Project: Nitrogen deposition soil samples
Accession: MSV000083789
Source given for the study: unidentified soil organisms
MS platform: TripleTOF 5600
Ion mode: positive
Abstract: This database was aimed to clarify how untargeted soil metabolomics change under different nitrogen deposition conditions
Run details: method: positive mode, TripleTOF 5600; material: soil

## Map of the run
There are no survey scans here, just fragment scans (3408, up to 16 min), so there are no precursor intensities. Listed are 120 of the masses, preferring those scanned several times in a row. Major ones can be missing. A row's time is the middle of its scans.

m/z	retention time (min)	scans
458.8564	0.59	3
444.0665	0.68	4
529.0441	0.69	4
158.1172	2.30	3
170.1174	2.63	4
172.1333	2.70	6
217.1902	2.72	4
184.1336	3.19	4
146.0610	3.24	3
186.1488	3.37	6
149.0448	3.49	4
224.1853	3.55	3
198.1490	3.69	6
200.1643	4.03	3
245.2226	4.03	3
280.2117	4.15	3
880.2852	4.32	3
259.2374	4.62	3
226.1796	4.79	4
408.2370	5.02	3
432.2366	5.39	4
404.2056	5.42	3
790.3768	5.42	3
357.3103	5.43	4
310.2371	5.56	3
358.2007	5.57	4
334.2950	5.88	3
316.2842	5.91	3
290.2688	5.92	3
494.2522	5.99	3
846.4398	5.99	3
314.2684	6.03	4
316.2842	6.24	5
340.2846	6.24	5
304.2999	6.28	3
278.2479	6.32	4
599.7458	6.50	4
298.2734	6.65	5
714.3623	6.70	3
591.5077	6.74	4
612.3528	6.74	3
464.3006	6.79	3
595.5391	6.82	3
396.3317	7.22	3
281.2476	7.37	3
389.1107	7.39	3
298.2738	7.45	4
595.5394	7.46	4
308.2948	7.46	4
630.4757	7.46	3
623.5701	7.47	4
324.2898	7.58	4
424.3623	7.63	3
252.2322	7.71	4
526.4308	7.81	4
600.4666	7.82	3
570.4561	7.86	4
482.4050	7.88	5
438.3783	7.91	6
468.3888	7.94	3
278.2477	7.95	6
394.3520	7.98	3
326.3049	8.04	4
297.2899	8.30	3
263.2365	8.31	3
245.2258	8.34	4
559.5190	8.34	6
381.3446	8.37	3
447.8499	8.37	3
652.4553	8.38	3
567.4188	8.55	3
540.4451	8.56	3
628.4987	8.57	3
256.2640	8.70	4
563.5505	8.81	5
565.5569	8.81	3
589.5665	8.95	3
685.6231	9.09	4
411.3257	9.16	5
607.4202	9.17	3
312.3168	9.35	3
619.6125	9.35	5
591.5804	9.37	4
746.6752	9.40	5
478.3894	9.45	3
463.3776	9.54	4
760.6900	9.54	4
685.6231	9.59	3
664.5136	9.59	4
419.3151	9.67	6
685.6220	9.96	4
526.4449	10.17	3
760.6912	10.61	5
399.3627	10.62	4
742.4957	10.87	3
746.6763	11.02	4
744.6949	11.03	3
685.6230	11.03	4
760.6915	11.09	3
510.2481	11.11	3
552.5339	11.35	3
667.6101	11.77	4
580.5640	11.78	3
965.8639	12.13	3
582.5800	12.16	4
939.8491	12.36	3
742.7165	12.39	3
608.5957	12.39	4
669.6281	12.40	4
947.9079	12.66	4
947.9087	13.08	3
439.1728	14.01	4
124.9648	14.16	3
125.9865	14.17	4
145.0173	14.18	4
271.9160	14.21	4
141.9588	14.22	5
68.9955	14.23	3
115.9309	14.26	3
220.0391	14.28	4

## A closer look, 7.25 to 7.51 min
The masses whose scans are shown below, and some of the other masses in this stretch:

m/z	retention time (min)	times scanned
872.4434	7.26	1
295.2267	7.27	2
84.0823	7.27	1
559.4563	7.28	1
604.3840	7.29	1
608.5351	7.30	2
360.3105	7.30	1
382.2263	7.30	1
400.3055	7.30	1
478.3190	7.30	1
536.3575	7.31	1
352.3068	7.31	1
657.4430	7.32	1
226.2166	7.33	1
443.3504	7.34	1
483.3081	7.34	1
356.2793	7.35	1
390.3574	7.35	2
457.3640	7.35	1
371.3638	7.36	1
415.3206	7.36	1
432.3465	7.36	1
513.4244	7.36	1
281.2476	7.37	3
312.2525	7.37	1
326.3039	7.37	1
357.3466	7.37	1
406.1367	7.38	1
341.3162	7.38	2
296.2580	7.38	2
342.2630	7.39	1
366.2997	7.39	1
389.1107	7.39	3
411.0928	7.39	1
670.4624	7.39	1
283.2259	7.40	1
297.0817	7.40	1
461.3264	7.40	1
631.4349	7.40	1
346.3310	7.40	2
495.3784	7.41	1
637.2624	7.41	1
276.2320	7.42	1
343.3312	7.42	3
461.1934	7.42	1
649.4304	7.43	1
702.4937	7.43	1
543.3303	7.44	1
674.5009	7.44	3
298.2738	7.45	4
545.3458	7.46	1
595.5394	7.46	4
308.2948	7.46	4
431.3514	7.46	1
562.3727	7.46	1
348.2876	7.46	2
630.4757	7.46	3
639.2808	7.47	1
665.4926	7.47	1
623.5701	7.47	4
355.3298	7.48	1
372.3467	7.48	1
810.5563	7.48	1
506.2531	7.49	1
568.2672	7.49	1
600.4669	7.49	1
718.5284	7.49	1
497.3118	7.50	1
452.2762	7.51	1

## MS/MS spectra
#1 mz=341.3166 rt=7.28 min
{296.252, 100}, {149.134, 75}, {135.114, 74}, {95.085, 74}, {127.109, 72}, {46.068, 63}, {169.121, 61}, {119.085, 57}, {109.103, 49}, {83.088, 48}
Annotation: Ion formula probably C20H41N2O2+. A better scan would help confirm this.

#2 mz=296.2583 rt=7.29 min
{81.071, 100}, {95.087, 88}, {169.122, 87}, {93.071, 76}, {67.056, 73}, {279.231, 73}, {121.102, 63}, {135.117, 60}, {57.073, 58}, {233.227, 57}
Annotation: Ion formula C18H34NO2+; adduct and structure open.
Assigned peaks:
- 93.071 C7H9+
- 95.087 C7H11+
- 121.102 C9H13+ (loss of C9H21NO2)
- 135.117 C10H15+ (loss of C8H19NO2)
- 169.122 C10H17O2+ (loss of C8H17N)
- 233.227 C17H29+ (loss of CH5NO2)
- 279.231 C18H31O2+ (loss of NH3)

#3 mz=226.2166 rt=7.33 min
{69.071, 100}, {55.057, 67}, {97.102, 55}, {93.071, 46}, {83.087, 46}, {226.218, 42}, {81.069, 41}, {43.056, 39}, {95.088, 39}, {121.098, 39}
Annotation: Ion formula C14H28NO+; adduct and structure open. A better scan would help confirm this.

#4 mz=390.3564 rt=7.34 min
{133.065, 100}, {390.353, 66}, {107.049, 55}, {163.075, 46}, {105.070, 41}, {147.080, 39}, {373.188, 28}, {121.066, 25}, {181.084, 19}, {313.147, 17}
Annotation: Formula candidates: C22H48NO4+ 0.50. Assuming C22H48NO4+: assigned ions: 121.066 C8H9O+, 107.049 C7H7O+, 105.070 C8H9+.

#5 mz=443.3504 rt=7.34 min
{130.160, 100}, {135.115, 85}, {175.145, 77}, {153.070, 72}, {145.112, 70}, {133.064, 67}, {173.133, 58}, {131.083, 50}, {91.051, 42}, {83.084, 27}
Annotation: Ion formula probably C29H47O3+. May be an in-source fragment.

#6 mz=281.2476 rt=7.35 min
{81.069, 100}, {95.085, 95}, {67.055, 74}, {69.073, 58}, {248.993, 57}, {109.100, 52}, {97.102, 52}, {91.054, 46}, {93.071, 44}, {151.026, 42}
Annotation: Ion formula C18H33O2+; adduct and structure open. Some main peaks are unassigned, so the spectrum may be mixed.

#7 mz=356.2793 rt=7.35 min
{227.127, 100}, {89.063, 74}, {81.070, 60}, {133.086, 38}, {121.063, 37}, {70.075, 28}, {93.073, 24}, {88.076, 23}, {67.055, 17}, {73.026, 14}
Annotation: Ion formula C20H38NO4+; adduct and structure open.
Assigned peaks:
- 67.055 C5H7+
- 81.070 C6H9+
- 88.076 C4H10NO+
- 227.127 C12H19O4+ (loss of C8H19N)

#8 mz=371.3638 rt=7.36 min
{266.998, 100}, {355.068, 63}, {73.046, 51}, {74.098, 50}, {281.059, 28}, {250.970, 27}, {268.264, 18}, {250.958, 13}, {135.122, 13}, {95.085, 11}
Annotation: Reads as siloxane background ion.

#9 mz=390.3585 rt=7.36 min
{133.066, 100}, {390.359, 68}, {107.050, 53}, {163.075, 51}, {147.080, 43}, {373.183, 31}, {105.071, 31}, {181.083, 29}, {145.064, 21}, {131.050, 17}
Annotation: Ion formula probably C22H48NO4+.

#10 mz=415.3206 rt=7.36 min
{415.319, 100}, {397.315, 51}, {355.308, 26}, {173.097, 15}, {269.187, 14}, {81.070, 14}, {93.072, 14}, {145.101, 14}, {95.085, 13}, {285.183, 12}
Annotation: Ion formula C27H43O3+; adduct and structure open.

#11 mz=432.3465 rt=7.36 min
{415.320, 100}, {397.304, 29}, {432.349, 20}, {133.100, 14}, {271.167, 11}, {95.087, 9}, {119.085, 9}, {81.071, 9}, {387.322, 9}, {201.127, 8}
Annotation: Ion formula probably C27H46NO3+. Another ion of the same compound would help confirm this.
Assigned peaks:
- 95.087 C7H11+
- 119.085 C9H11+
- 201.127 C14H17O+
- 415.320 C27H43O3+ (loss of NH3)
- 432.349 C27H46NO3+ precursor

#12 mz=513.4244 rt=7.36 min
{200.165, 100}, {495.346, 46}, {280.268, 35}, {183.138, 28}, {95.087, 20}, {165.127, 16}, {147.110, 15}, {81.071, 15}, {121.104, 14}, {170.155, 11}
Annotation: Fragments with one fitting formula: 170.155 C10H20NO+, 95.087 C7H11+.

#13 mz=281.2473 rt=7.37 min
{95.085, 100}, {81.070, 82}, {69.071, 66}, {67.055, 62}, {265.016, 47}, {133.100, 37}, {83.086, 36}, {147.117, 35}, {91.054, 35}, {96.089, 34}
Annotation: Ion formula C18H33O2+; adduct and structure open.

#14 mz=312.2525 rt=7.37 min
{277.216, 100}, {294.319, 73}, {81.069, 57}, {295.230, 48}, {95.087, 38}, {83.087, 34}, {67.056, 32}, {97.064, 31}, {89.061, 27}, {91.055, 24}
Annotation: Ion formula C18H34NO3+; adduct and structure open. A better scan would help confirm this.

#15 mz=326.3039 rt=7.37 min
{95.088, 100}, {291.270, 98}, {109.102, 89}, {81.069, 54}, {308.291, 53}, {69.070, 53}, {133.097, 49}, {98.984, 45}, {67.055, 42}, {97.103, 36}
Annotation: Ion formula C20H40NO2+; adduct and structure open.

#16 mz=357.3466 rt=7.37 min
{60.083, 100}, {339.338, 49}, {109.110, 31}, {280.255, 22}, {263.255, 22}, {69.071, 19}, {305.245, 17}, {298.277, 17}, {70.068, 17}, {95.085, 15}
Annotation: Precursor loses H2O to 339.338. Fragments with one fitting formula: 69.071 C5H9+.

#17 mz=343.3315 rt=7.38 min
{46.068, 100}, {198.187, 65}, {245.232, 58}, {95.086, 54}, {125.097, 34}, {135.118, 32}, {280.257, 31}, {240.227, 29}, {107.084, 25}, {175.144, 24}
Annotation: Ion formula C20H43N2O2+; adduct and structure open. Another ion of the same compound would help confirm this. Some main peaks are unassigned, so the spectrum may be mixed.

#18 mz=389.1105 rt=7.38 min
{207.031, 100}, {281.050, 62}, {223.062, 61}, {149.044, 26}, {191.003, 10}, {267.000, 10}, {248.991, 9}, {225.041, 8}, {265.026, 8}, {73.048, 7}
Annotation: Reads as siloxane background ion.

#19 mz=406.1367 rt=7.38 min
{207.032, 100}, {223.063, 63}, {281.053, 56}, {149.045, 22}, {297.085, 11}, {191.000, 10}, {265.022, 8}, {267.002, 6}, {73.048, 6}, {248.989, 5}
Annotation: Reads as siloxane background ion.

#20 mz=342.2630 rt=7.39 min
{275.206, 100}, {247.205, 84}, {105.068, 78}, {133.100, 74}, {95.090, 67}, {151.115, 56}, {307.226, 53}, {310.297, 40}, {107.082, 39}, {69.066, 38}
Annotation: Ion formula probably C19H36NO4+.

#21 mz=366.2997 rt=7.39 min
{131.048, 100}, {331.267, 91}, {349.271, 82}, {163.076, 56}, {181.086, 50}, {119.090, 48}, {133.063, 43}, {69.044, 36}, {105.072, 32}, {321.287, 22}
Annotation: Ion formula probably C22H40NO3+. A better scan would help confirm this.

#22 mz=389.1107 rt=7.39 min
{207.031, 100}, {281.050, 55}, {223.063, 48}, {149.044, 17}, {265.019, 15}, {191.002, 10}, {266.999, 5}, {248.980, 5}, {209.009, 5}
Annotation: Reads as siloxane background ion.

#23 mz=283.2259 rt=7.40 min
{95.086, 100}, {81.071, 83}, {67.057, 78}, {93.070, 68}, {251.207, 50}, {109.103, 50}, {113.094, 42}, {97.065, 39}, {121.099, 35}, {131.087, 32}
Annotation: Ion formula C17H31O3+; adduct and structure open. Some main peaks are unassigned, so the spectrum may be mixed.

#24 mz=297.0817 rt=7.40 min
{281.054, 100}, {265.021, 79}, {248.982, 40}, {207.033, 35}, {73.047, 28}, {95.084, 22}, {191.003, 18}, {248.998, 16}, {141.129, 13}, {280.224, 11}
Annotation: Unassigned.

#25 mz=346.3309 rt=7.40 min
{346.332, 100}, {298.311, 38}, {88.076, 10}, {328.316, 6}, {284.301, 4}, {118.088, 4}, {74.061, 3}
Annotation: Ion formula C20H44NO3+; adduct and structure open. A better scan would help confirm this.
Assigned peaks:
- 74.061 C3H8NO+
- 88.076 C4H10NO+
- 298.311 C19H40NO+ (loss of CH4O2)
- 346.332 C20H44NO3+ precursor

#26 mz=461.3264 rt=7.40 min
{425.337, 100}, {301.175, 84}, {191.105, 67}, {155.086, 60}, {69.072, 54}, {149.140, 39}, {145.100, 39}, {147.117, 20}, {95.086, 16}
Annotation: Ion formula probably C28H45O5+.

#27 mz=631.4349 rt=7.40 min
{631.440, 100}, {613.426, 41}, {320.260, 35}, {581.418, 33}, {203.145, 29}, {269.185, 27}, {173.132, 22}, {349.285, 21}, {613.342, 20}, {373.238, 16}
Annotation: Precursor loses H2O to 613.426. Fragments with one fitting formula: 173.132 C13H17+.

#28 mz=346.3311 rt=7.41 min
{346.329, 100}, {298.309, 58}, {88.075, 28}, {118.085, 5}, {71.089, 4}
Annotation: Formula candidates: C20H44NO3+ 0.75. Assuming C20H44NO3+: peaks explained: 298.309 C19H40NO+, 88.075 C4H10NO+.

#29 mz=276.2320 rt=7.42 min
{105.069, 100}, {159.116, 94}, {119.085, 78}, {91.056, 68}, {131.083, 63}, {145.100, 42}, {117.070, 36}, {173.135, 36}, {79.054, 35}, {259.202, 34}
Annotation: Ion formula C18H30NO+; adduct and structure open. A better scan would help confirm this.

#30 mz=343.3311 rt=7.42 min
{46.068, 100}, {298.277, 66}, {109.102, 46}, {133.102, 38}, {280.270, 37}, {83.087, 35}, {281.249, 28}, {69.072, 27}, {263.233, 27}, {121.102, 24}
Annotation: Ion formula probably C20H43N2O2+. Another ion of the same compound would help confirm this.

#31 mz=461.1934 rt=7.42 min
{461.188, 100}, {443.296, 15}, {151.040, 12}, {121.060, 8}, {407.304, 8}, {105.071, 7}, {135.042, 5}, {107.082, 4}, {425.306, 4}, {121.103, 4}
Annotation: Fragments with one fitting formula: 105.071 C8H9+.

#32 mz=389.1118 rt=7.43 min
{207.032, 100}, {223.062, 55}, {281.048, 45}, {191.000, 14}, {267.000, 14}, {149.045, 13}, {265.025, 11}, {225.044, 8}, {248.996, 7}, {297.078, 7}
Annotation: Reads as siloxane background ion.

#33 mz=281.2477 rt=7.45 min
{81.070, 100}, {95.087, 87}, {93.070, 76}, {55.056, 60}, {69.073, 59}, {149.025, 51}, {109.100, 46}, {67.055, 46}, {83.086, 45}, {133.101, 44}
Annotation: Ion formula C18H33O2+; adduct and structure open. A better scan would help confirm this. Some main peaks are unassigned, so the spectrum may be mixed.

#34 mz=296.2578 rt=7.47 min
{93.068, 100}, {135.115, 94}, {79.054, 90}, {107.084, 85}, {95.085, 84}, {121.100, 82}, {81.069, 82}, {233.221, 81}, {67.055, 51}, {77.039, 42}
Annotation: Ion formula C18H34NO2+; adduct and structure open. Another ion of the same compound would help confirm this.

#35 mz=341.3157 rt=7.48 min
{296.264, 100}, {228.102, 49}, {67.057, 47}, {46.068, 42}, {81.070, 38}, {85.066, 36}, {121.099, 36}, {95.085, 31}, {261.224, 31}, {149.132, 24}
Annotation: Ion formula probably C20H41N2O2+. Some main peaks are unassigned, so the spectrum may be mixed.

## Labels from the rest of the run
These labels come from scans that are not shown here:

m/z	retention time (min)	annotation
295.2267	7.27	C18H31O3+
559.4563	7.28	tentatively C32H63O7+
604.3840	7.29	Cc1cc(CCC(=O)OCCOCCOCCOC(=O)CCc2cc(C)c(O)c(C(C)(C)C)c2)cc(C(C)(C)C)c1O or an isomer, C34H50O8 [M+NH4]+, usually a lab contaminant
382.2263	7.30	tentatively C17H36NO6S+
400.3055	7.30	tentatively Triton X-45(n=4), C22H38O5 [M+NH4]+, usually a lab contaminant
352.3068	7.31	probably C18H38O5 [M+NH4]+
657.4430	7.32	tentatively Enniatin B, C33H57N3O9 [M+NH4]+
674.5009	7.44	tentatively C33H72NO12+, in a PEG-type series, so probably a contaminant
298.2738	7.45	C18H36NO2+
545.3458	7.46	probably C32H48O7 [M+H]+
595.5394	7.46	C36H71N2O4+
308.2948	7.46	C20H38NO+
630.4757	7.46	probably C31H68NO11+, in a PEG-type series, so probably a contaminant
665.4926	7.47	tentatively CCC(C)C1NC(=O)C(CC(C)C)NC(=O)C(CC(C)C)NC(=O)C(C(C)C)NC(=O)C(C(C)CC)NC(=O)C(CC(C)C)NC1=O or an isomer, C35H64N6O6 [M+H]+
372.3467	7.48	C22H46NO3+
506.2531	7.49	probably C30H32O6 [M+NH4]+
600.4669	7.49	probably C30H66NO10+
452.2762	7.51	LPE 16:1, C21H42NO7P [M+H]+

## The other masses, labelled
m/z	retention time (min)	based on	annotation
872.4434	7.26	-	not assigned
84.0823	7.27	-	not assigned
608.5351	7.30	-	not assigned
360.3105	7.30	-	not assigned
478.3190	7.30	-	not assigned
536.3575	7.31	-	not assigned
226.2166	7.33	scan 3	probably C14H28NO+
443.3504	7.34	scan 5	tentatively C29H47O3+
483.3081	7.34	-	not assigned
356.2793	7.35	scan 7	C20H38NO4+
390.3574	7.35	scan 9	tentatively C22H48NO4+
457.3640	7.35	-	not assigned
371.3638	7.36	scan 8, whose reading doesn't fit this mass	not assigned
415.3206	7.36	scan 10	probably C27H43O3+
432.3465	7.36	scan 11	tentatively C27H46NO3+
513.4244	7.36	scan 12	not assigned
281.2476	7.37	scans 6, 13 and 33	probably C18H33O2+ (the spectrum may be mixed)
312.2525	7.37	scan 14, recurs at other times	probably C18H34NO3+ (perhaps background, or a peak's tail)
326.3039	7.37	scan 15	probably C20H40NO2+
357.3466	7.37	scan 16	not assigned
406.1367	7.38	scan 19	probably a siloxane background ion
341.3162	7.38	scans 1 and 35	tentatively C20H41N2O2+
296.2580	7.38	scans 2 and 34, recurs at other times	C18H34NO2+ (perhaps background, or a peak's tail)
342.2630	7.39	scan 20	tentatively C19H36NO4+
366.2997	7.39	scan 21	tentatively C22H40NO3+
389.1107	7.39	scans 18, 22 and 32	probably a siloxane background ion
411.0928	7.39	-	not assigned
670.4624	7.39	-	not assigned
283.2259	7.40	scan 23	probably C17H31O3+ (the spectrum may be mixed)
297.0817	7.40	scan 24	not assigned
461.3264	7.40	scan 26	tentatively C28H45O5+
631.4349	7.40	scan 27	not assigned
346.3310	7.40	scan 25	probably C20H44NO3+
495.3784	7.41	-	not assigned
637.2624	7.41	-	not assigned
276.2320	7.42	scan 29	probably C18H30NO+
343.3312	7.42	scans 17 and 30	probably C20H43N2O2+ (the spectrum may be mixed)
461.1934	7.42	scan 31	not assigned
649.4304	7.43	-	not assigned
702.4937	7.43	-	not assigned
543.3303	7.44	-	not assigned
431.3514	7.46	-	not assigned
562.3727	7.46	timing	probably [M+NH4]+ of the molecule that gives 545.3458 (C32H48O7)
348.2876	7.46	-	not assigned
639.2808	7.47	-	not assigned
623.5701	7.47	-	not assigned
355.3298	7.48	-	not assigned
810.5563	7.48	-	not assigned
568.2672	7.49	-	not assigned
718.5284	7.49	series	probably an ethoxylated polymer, one of a series with steps of C2H4O
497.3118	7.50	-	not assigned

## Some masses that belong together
- At 7.46 min, 2 masses probably come from one molecule, C32H48O7: 545.3458 [M+H]+ and 562.3727 [M+NH4]+.